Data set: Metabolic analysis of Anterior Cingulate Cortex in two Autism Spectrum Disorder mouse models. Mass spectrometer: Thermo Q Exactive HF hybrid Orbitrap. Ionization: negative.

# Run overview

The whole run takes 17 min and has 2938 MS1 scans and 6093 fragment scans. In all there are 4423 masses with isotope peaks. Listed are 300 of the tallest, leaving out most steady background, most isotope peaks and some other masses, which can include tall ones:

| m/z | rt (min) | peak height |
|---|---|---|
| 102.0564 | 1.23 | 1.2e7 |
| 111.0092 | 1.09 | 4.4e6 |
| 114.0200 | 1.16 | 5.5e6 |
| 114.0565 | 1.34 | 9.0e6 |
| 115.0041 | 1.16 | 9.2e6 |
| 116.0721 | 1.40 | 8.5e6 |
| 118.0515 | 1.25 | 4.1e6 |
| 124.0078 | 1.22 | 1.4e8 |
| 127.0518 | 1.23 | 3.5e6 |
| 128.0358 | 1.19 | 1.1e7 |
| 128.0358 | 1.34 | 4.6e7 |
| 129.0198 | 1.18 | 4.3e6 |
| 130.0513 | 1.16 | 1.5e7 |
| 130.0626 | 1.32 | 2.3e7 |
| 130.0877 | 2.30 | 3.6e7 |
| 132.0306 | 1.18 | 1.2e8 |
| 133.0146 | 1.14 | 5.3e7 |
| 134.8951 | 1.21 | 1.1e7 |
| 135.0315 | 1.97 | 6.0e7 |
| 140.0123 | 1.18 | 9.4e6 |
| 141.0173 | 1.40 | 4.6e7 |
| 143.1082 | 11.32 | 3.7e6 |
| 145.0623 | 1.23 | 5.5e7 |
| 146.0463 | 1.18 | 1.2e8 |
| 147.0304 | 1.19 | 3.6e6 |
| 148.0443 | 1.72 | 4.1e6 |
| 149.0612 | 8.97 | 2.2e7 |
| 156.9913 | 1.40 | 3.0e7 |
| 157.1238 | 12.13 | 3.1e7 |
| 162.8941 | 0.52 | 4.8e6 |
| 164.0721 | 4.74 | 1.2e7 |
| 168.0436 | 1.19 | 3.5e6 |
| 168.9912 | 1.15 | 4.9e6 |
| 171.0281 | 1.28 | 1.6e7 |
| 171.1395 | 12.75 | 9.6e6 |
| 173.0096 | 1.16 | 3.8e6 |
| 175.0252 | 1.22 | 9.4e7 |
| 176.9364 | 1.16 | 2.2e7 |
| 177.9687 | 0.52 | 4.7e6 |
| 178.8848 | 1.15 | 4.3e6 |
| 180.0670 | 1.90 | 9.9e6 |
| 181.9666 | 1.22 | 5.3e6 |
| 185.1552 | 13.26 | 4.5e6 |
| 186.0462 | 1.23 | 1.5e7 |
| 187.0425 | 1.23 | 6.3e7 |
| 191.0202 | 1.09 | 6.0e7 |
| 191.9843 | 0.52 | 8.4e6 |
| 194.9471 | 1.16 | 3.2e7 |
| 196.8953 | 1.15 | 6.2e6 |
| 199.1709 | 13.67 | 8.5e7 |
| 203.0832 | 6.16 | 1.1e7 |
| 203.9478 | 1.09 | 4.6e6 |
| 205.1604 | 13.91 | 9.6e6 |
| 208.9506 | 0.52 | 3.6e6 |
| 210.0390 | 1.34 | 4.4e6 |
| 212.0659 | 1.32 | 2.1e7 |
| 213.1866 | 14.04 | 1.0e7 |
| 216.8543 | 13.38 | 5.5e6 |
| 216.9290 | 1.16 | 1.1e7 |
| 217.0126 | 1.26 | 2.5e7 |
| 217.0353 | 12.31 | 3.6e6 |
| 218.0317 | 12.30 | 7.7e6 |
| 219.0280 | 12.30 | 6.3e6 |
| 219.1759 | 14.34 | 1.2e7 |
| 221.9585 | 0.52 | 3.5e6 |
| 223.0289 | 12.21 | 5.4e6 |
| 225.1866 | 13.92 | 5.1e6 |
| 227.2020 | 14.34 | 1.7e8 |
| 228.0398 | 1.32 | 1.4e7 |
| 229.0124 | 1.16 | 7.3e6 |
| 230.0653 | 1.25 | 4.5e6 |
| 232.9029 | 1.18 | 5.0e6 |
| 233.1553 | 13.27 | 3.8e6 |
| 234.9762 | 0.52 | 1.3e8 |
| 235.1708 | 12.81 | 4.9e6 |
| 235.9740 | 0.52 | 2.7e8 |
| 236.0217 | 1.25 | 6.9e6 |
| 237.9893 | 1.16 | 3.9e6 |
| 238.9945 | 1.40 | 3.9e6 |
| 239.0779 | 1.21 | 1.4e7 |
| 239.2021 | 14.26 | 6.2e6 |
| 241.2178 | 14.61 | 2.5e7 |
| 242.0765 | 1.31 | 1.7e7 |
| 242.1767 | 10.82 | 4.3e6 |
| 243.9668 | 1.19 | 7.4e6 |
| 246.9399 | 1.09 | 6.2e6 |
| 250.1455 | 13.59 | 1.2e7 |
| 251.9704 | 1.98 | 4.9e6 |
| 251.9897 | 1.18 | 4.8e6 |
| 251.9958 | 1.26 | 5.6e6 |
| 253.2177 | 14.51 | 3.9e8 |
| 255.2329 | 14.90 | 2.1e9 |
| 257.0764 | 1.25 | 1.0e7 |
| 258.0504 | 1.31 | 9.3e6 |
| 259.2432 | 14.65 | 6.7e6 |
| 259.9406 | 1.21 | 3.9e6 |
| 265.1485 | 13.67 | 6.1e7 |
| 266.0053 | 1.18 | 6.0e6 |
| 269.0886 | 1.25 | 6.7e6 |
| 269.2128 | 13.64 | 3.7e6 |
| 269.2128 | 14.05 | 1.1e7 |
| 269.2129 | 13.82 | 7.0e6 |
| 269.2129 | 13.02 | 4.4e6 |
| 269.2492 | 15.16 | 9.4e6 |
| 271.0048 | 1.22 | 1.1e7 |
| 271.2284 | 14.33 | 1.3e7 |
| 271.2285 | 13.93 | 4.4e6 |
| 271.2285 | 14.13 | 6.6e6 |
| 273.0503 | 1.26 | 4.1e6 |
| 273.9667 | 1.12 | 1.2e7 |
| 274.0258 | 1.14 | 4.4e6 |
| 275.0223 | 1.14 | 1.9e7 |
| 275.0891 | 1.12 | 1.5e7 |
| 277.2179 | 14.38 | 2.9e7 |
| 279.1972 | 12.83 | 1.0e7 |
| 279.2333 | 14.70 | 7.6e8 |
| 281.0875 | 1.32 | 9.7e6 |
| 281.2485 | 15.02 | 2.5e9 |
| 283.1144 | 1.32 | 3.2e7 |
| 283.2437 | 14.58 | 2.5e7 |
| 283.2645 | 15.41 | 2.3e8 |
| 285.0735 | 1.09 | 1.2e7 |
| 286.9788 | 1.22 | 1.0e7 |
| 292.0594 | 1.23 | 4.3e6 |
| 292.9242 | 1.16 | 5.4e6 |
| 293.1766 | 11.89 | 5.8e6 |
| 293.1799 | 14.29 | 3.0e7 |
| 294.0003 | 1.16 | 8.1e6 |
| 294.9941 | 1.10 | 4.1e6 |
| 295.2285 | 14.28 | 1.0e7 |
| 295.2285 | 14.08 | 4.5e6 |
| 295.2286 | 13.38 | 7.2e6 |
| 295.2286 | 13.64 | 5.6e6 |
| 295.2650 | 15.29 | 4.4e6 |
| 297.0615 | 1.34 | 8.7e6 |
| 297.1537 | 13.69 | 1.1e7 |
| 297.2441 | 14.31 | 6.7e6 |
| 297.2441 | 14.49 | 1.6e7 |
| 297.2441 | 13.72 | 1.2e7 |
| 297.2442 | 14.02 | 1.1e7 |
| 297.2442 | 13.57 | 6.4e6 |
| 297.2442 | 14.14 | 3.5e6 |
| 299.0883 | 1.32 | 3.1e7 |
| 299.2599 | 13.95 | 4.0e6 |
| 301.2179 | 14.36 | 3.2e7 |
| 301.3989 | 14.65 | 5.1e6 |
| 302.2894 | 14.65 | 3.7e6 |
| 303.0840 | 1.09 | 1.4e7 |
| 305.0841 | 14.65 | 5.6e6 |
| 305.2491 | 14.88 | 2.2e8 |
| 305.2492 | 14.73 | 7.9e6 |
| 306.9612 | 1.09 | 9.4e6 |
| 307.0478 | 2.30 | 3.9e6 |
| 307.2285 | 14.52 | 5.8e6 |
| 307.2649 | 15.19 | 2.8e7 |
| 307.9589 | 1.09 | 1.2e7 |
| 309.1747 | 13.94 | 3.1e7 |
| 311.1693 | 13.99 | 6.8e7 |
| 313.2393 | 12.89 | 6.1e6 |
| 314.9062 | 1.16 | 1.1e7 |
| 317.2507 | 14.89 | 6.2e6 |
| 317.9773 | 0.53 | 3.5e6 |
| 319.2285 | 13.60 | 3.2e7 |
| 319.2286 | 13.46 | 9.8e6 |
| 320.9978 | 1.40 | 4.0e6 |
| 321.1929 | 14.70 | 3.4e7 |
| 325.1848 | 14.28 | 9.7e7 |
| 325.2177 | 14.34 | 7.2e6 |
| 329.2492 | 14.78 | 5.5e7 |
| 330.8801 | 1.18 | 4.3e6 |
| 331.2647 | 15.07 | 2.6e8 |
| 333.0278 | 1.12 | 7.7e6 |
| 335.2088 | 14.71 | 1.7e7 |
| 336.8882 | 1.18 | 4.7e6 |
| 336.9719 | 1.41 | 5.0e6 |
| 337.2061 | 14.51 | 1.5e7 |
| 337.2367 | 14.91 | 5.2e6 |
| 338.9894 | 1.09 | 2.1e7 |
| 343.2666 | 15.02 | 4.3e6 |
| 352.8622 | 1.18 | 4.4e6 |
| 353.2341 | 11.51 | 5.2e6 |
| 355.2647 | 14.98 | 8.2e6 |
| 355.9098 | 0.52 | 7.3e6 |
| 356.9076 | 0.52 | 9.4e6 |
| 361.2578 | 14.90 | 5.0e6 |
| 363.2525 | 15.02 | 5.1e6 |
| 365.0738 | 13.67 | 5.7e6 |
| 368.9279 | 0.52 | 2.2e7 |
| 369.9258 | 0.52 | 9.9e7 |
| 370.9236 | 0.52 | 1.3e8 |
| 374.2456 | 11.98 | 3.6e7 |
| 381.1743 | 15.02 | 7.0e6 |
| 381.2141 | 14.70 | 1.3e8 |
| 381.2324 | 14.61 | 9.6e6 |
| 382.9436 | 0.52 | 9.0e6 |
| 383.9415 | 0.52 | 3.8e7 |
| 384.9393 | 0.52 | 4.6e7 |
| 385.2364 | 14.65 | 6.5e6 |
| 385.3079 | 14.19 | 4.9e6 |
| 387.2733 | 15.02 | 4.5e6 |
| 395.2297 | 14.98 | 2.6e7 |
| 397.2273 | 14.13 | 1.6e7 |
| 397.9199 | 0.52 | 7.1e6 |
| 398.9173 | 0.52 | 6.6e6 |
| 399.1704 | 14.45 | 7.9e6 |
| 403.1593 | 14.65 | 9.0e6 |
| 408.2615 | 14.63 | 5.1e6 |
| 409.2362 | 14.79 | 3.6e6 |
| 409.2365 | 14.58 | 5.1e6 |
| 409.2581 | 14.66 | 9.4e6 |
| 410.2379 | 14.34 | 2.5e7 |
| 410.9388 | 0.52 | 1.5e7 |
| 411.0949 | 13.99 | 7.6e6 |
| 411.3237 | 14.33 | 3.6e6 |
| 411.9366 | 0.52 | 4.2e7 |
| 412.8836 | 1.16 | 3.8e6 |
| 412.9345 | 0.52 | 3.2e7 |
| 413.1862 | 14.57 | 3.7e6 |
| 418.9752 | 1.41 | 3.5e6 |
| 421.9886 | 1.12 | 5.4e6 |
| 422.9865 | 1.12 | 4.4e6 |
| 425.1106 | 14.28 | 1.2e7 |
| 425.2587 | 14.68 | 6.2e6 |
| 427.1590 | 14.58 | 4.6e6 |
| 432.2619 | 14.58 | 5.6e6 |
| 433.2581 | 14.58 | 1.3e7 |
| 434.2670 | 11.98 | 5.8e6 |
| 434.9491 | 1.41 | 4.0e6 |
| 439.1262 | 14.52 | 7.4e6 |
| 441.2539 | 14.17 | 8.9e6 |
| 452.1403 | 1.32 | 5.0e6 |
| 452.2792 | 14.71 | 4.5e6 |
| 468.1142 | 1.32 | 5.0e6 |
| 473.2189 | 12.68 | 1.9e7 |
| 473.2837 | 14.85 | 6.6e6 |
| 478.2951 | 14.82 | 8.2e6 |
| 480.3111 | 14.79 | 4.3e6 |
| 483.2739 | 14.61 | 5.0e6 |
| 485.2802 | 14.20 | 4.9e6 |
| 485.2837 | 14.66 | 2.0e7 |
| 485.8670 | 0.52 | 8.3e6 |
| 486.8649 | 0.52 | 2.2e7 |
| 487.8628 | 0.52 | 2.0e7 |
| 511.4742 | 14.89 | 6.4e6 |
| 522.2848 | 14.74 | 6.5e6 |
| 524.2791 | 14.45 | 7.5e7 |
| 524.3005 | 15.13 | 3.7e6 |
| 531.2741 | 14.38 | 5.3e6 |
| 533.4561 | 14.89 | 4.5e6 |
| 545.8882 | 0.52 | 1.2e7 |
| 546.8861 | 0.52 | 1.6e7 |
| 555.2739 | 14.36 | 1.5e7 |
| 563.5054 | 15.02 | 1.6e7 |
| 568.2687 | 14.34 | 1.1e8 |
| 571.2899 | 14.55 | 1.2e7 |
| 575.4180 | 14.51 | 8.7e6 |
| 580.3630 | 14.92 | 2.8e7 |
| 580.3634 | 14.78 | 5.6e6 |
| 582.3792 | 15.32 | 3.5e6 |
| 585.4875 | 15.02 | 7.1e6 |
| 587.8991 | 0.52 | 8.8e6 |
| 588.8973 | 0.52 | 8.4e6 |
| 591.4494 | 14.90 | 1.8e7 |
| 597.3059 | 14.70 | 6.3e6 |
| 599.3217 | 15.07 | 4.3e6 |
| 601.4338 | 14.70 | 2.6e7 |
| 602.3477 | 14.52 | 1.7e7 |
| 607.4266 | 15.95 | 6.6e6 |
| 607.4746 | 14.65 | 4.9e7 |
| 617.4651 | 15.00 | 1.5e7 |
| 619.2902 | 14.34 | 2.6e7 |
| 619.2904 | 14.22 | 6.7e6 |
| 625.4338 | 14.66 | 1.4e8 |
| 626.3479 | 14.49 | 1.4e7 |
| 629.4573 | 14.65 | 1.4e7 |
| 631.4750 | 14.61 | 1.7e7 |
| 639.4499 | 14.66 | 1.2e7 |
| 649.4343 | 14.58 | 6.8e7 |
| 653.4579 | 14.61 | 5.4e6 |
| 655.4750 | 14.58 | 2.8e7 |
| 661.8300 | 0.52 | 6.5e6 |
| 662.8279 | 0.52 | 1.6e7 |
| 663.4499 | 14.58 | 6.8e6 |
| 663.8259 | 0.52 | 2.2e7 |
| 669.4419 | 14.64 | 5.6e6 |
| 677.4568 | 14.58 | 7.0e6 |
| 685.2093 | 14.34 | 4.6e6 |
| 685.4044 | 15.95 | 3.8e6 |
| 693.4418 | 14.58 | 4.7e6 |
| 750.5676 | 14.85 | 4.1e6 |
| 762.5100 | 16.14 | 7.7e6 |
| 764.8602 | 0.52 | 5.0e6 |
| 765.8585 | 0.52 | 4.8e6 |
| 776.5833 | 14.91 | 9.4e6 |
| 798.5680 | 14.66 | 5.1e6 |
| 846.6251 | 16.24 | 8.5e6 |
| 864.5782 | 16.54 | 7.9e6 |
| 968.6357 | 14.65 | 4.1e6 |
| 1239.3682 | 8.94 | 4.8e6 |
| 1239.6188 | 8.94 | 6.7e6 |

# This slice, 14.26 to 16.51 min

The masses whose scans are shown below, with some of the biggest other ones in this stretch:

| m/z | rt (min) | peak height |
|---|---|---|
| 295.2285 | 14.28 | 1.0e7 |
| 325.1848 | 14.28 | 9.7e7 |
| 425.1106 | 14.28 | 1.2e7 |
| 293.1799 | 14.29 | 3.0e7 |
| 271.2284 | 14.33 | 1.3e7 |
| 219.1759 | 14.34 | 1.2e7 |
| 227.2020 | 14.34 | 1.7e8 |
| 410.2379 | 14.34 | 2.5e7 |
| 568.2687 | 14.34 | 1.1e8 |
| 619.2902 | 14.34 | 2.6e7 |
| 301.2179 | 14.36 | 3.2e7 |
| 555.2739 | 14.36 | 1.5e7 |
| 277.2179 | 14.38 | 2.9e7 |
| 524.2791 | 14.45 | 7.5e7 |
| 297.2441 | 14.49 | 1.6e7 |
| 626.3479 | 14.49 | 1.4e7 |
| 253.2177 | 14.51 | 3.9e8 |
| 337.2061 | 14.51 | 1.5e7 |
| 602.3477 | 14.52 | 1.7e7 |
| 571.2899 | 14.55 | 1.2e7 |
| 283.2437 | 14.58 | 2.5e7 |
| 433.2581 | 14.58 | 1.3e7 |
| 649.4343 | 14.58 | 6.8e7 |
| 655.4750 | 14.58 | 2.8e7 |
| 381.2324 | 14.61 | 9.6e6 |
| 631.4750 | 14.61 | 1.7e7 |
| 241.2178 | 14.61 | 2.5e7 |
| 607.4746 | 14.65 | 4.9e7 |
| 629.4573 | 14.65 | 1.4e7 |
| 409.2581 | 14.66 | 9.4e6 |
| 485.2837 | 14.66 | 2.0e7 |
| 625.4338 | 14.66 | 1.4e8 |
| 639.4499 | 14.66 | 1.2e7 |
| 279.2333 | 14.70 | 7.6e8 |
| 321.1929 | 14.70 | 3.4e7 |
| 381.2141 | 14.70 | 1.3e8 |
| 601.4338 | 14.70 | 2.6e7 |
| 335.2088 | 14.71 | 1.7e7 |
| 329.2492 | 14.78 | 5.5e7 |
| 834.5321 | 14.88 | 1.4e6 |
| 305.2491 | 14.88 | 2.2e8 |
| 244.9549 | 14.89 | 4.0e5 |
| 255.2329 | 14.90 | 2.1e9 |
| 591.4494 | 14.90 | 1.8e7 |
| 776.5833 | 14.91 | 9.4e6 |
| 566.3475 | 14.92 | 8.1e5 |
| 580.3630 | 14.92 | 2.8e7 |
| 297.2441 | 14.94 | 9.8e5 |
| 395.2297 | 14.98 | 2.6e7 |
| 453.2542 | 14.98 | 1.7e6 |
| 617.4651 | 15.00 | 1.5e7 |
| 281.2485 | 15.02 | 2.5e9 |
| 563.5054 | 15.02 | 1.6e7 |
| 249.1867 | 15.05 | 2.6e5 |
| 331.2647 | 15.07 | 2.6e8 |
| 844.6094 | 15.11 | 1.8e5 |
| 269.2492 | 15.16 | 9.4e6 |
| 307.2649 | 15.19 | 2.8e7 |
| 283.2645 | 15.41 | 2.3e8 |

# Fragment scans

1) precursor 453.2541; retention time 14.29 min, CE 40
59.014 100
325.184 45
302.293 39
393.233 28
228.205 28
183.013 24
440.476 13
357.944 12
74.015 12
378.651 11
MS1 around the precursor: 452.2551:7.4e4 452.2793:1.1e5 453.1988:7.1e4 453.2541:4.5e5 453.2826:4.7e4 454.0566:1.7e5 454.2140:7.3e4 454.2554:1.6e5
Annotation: Losses from the precursor: C2H4O2 to 393.233. No confident formula. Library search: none.

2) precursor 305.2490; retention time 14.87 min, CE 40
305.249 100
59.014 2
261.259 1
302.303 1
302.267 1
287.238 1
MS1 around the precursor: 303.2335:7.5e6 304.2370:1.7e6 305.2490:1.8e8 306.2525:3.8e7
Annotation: Ion formula C20H33O2-; adduct and structure open. Confidence 1.00. Likely class: Fatty Acyls. May be an in-source fragment.
Assigned peaks:
- 59.014 = C2H3O2-
- 261.259 = C19H33- (CO2 lost)
- 287.238 = C20H31O- (H2O lost)
- 305.249 = precursor

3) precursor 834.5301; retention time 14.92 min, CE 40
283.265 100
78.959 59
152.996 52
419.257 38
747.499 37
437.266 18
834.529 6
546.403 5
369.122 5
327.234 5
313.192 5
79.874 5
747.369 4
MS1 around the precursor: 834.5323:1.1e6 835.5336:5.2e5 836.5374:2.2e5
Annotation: Level 3: PS 18:0_22:6 | C46H78NO10P | [M-H]-. Chain lengths come from the fragments; sn-positions and double-bond positions are open.
Assigned peaks:
- 78.959 = O3P-
- 152.996 = C3H6O5P-
- 283.265 = C18H35O2-
- 327.234 = C22H31O2-
- 419.257 = C21H40O6P-
- 747.499 = C43H72O8P- (C3H5NO2 lost)
- 834.529 = precursor

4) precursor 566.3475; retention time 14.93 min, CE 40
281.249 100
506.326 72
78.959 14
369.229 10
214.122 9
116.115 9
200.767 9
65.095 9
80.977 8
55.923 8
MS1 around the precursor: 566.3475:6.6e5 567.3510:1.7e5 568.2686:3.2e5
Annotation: Level 3: LPC 18:1 | C26H52NO7P | [M+HCOO]-.
Assigned peaks:
- 78.959 = O3P-
- 214.122 = C7H21NO4P-
- 281.249 = C18H33O2-
- 369.229 = C20H33O6-
- 506.326 = C25H49NO7P- (C2H4O2 lost)

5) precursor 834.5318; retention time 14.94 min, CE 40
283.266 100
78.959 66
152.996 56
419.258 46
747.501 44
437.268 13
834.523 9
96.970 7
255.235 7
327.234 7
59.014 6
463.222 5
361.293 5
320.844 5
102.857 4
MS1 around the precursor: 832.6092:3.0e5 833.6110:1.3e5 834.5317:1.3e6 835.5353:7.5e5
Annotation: The fragments point to phosphatidylserine: PS 18:0_22:6, C46H78NO10P, [M-H]-.
Assigned peaks:
- 59.014 = C2H3O2-
- 78.959 = O3P-
- 96.970 = H2O4P-
- 152.996 = C3H6O5P-
- 283.266 = C18H35O2-
- 327.234 = C22H31O2-
- 419.258 = C21H40O6P-
- 437.268 = C21H42O7P-
- 747.501 = C43H72O8P- (C3H5NO2 lost)
- 834.523 = precursor

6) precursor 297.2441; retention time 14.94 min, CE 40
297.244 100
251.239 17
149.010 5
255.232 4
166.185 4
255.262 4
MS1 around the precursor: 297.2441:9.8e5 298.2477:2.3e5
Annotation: Ion formula C18H33O3-; adduct and structure open. Confidence 1.00.
Assigned peaks:
- 251.239 = C17H31O- (CH2O2 lost)
- 297.244 = precursor

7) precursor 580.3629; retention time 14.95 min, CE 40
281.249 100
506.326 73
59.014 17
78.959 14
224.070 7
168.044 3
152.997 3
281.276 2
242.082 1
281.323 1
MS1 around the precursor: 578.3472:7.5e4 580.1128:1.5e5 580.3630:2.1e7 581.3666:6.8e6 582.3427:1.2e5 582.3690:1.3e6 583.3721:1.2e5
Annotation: Elutes with scan 4, and together they fit one molecule, C26H52NO7P, as [M+HCOO]- there and [M+CH3COO]- here. The ion is then C28H55NO9P-.
Assigned peaks:
- 59.014 = C2H3O2-
- 78.959 = O3P-
- 224.070 = C7H15NO5P-
- 281.249 = C18H33O2-
- 506.326 = C25H49NO7P- (C3H6O2 lost)

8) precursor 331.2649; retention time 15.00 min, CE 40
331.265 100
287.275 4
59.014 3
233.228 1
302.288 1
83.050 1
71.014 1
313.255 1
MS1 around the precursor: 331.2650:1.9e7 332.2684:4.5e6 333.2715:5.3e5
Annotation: Ion formula C22H35O2-; adduct and structure open. Confidence 1.00.
Assigned peaks:
- 59.014 = C2H3O2-
- 71.014 = C3H3O2-
- 83.050 = C5H7O-
- 233.228 = C17H29- (C5H6O2 lost)
- 287.275 = C21H35- (CO2 lost)
- 313.255 = C22H33O- (H2O lost)
- 331.265 = precursor

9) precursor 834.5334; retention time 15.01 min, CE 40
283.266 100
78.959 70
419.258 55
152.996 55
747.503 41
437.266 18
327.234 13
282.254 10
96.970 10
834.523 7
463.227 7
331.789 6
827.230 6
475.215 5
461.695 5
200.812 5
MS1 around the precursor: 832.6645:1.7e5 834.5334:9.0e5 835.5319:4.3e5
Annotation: Lipid: PS 18:0_22:6 (C46H78NO10P, [M-H]-).
Assigned peaks:
- 78.959 = O3P-
- 96.970 = H2O4P-
- 152.996 = C3H6O5P-
- 283.266 = C18H35O2-
- 327.234 = C22H31O2-
- 419.258 = C21H40O6P-
- 463.227 = C25H36O6P-
- 834.523 = precursor

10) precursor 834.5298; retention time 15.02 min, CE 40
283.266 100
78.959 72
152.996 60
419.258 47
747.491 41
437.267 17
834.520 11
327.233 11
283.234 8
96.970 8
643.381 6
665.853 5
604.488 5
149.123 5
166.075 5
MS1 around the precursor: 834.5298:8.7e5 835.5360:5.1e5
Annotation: Likely formula C46H78NO10P ([M-H]-, ion C46H77NO10P-). Confidence 0.99. Likely class: Glycerophospholipids.
Assigned peaks:
- 78.959 = O3P-
- 96.970 = H2O4P-
- 152.996 = C3H6O5P-
- 283.266 = C18H35O2-
- 327.233 = C22H31O2-
- 419.258 = C21H40O6P-
- 604.488 = C37H67NO3P-
- 643.381 = C37H56O7P- (C9H21NO3 lost)

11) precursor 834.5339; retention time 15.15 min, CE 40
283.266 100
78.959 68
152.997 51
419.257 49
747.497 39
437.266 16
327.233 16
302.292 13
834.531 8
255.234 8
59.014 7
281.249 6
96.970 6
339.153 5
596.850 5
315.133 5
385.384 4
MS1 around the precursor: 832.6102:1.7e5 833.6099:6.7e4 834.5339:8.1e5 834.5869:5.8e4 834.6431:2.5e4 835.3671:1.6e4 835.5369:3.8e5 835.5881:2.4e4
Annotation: Lipid: PS 18:0_22:6 (C46H78NO10P, [M-H]-). Chain lengths come from the fragments; sn-positions and double-bond positions are open.
Assigned peaks:
- 59.014 = C2H3O2-
- 78.959 = O3P-
- 96.970 = H2O4P-
- 152.997 = C3H6O5P-
- 255.234 = C16H31O2-
- 281.249 = C18H33O2-
- 283.266 = C18H35O2-
- 385.384 = C28H49-
- 419.257 = C21H40O6P-
- 747.497 = C43H72O8P- (C3H5NO2 lost)
- 834.531 = precursor

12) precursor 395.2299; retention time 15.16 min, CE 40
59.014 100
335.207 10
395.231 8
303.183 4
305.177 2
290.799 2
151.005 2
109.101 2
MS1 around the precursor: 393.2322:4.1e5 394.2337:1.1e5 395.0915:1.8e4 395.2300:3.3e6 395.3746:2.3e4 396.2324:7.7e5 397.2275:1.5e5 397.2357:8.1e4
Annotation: Formula only (level 4): ion C18H35O9-; adduct uncertain.
Assigned peaks:
- 59.014 = C2H3O2-
- 335.207 = C16H31O7- (C2H4O2 lost)
- 395.231 = precursor

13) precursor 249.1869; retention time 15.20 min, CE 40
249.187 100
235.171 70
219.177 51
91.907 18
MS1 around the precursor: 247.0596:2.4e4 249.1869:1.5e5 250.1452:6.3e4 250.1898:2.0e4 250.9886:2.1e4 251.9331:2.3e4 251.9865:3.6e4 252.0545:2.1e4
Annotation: Ion formula C16H25O2-; adduct and structure open. Confidence 0.99.
Assigned peaks:
- 219.177 = C15H23O- (CH2O lost)
- 235.171 = C15H23O2- (CH2 lost)
- 249.187 = precursor

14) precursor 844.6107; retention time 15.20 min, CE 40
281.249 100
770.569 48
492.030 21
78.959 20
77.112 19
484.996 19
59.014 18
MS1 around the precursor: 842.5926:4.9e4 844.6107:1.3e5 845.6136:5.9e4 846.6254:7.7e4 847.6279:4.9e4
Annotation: The fragments point to phosphatidylcholine: PC 18:1_18:1, C44H84NO8P, [M+CH3COO]-.
Assigned peaks:
- 59.014 = C2H3O2-
- 78.959 = O3P-
- 281.249 = C18H33O2-

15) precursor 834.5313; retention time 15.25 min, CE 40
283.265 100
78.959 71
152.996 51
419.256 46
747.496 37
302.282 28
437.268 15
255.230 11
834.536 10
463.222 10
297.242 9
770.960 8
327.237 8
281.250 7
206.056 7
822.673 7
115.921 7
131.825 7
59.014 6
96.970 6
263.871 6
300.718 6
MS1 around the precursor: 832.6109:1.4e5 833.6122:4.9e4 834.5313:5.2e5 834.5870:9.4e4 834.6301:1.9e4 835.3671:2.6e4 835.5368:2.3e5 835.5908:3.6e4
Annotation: Likely formula C46H78NO10P ([M-H]-, ion C46H77NO10P-). Confidence 0.97.
Assigned peaks:
- 59.014 = C2H3O2-
- 78.959 = O3P-
- 96.970 = H2O4P-
- 152.996 = C3H6O5P-
- 281.250 = C18H33O2-
- 283.265 = C18H35O2-
- 437.268 = C21H42O7P-
- 834.536 = precursor

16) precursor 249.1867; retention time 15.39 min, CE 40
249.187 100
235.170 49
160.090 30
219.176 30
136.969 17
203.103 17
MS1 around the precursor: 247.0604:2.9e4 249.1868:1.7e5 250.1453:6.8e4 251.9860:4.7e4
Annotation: Ion formula C16H25O2-; adduct and structure open. Confidence 0.99.
Assigned peaks:
- 160.090 = C11H12O-•
- 219.176 = C15H23O- (CH2O lost)
- 235.170 = C15H23O2- (CH2 lost)
- 249.187 = precursor

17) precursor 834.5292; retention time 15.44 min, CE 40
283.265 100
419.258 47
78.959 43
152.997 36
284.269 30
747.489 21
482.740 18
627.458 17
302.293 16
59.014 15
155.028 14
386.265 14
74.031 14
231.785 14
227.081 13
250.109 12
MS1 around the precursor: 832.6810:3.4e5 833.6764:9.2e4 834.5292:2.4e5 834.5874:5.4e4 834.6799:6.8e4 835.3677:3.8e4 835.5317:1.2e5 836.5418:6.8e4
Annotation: Likely formula C46H78NO10P ([M-H]-, ion C46H77NO10P-). Confidence 0.95. Likely class: Glycerophospholipids.
Assigned peaks:
- 59.014 = C2H3O2-
- 78.959 = O3P-
- 152.997 = C3H6O5P-
- 227.081 = C10H13NO5-•
- 250.109 = C13H16NO4-
- 283.265 = C18H35O2-
- 419.258 = C21H40O6P-

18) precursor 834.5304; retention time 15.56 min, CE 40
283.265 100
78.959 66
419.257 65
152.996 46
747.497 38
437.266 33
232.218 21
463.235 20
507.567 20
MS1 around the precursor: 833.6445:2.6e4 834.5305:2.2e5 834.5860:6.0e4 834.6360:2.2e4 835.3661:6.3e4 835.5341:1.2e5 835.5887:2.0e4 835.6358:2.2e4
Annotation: Likely formula C46H78NO10P ([M-H]-, ion C46H77NO10P-). Confidence 0.99. Likely class: Glycerophospholipids.
Assigned peaks:
- 78.959 = O3P-
- 152.996 = C3H6O5P-
- 283.265 = C18H35O2-
- 747.497 = C43H72O8P- (C3H5NO2 lost)

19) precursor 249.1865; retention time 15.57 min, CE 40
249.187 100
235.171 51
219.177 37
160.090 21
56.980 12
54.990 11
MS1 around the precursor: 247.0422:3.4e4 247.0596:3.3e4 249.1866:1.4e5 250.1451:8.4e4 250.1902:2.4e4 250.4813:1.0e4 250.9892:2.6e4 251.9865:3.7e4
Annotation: Ion formula C16H25O2-; adduct and structure open. Confidence 0.97.
Assigned peaks:
- 160.090 = C11H12O-•
- 219.177 = C15H23O- (CH2O lost)
- 235.171 = C15H23O2- (CH2 lost)
- 249.187 = precursor

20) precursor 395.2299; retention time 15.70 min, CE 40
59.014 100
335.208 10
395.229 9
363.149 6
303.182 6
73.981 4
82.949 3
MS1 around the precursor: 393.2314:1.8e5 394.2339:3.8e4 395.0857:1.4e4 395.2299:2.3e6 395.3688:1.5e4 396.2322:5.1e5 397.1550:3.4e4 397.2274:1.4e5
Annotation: The ion is best explained as C18H35O9-.
Assigned peaks:
- 59.014 = C2H3O2-
- 303.182 = C15H27O6- (C3H8O3 lost)
- 335.208 = C16H31O7- (C2H4O2 lost)
- 395.229 = precursor

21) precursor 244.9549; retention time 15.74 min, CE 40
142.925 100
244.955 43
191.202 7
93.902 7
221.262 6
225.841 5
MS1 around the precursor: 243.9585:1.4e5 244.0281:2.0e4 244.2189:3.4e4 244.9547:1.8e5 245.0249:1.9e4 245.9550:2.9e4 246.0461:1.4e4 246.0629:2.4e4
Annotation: Reads as inorganic or metal-containing ion. Confidence 0.65.

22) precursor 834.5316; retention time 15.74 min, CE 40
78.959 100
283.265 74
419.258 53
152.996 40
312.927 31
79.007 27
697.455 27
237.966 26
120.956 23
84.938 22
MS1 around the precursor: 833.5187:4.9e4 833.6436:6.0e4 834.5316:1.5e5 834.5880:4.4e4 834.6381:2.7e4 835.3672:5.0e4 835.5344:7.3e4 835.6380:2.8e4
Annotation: Likely formula C46H78NO10P ([M-H]-, ion C46H77NO10P-). Confidence 0.72.
Assigned peaks:
- 78.959 = O3P-
- 79.007 = C4HNO-•
- 152.996 = C3H6O5P-
- 283.265 = C18H35O2-
- 419.258 = C21H40O6P-

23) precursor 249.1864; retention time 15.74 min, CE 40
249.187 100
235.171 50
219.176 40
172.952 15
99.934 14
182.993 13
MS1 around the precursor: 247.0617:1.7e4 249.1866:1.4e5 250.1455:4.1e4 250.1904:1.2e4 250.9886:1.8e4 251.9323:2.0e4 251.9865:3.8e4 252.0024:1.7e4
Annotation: Likely formula C16H26O2 ([M-H]-, ion C16H25O2-). Confidence 0.90.
Assigned peaks:
- 219.176 = C15H23O- (CH2O lost)
- 235.171 = C15H23O2- (CH2 lost)
- 249.187 = precursor
Candidates for C16H26O2 [M-H]-, with the chance of each:
- 2,6-ditert-butyl-4-(methoxymethyl)phenol, COCc1cc(C(C)(C)C)c(O)c(C(C)(C)C)c1, p=31%
- none of these, p=69%

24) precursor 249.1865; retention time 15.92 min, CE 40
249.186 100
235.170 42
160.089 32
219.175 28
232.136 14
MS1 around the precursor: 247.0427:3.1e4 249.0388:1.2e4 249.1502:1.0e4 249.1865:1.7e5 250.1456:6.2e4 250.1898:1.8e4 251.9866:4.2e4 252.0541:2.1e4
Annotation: Likely formula C16H26O2 ([M-H]-, ion C16H25O2-). Confidence 0.99. Likely class: Benzene and substituted derivatives.
Assigned peaks:
- 160.089 = C11H12O-•
- 219.175 = C15H23O- (CH2O lost)
- 249.186 = precursor
Candidates for C16H26O2 [M-H]-, with the chance of each:
- 2,6-ditert-butyl-4-(methoxymethyl)phenol, COCc1cc(C(C)(C)C)c(O)c(C(C)(C)C)c1, p=28%
- 4-(methoxymethyl)-2,6-bis(2-methylpropyl)phenol, COCc1cc(CC(C)C)c(O)c(CC(C)C)c1, p=6%
- Cc1cc(C(C)(C)CC(C)(C)C)cc(CO)c1O, p=6%
- 2,6-di(butan-2-yl)-4-(methoxymethyl)phenol, CCC(C)c1cc(COC)cc(C(C)CC)c1O, p=4%
- none of these, p=56%

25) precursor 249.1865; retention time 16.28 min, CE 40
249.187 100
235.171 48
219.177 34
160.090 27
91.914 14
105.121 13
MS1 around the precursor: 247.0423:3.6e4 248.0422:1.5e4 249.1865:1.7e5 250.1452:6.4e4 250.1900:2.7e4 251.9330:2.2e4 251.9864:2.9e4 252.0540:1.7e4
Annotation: Ion formula C16H25O2-; adduct and structure open. Confidence 0.98.
Assigned peaks:
- 160.090 = C11H12O-•
- 219.177 = C15H23O- (CH2O lost)
- 235.171 = C15H23O2- (CH2 lost)
- 249.187 = precursor

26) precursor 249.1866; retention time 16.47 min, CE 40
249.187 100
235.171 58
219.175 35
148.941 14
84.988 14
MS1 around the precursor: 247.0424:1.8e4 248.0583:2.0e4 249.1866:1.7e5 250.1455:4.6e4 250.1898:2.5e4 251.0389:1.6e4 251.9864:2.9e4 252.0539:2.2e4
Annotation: Ion formula C16H25O2-; adduct and structure open. Confidence 0.98.
Assigned peaks:
- 219.175 = C15H23O- (CH2O lost)
- 235.171 = C15H23O2- (CH2 lost)
- 249.187 = precursor

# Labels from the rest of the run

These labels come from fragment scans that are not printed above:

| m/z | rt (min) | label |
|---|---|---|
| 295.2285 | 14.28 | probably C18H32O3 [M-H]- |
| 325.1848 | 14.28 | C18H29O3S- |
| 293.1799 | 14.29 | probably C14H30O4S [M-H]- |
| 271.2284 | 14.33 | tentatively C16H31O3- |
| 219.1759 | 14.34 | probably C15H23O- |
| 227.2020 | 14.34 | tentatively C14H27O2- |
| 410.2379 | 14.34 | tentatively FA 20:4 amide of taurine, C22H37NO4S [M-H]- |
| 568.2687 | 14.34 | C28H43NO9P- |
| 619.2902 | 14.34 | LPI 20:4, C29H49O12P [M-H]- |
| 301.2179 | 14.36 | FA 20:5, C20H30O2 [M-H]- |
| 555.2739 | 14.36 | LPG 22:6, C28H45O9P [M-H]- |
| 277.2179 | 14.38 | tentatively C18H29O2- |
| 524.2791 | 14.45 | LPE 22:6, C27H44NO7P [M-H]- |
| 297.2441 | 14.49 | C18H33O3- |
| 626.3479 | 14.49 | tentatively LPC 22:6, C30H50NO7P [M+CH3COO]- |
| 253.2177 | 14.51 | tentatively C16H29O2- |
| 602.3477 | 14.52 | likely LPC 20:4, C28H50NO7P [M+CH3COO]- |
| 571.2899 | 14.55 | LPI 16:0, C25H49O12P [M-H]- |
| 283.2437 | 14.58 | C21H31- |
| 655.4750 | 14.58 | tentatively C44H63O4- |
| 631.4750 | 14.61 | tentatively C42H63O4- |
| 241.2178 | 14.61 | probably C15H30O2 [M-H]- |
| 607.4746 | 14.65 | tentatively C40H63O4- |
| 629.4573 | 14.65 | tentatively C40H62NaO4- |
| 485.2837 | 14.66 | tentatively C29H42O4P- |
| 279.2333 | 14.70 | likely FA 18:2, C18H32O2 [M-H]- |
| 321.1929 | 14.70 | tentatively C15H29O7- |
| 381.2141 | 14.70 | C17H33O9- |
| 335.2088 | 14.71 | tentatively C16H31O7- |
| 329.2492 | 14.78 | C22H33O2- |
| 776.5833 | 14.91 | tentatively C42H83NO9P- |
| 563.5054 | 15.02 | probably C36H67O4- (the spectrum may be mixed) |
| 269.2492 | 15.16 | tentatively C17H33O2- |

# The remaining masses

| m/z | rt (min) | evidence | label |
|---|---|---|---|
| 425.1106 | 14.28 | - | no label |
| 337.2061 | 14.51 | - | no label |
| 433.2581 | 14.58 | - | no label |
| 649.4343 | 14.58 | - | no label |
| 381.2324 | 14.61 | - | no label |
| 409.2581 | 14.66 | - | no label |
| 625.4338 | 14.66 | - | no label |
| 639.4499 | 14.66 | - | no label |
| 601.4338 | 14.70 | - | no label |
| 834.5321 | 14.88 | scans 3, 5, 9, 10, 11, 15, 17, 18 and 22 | PS 18:0_22:6, C46H78NO10P [M-H]- |
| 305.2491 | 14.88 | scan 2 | C20H33O2- |
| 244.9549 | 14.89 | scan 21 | probably an inorganic or metal-containing ion |
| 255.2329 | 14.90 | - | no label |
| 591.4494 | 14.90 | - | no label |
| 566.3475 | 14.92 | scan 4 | LPC 18:1, C26H52NO7P [M+HCOO]- |
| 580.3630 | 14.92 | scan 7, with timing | probably [M+CH3COO]- of the molecule that gives 566.3475 (LPC 18:1) |
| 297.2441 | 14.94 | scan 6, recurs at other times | C18H33O3- (perhaps background, or a peak's tail) |
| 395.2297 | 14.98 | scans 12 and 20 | C18H35O9- |
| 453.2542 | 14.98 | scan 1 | no label |
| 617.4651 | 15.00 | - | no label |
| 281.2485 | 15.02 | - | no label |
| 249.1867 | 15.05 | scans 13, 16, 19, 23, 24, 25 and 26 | probably C16H26O2 [M-H]- |
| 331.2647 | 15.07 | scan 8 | C22H35O2- |
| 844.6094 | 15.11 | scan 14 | PC 18:1_18:1, C44H84NO8P [M+CH3COO]- |
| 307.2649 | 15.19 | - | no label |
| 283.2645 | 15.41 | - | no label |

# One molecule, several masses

- At 14.92 min, 2 masses probably come from one molecule, LPC 18:1 (C26H52NO7P): 566.3475 [M+HCOO]- and 580.3630 [M+CH3COO]-.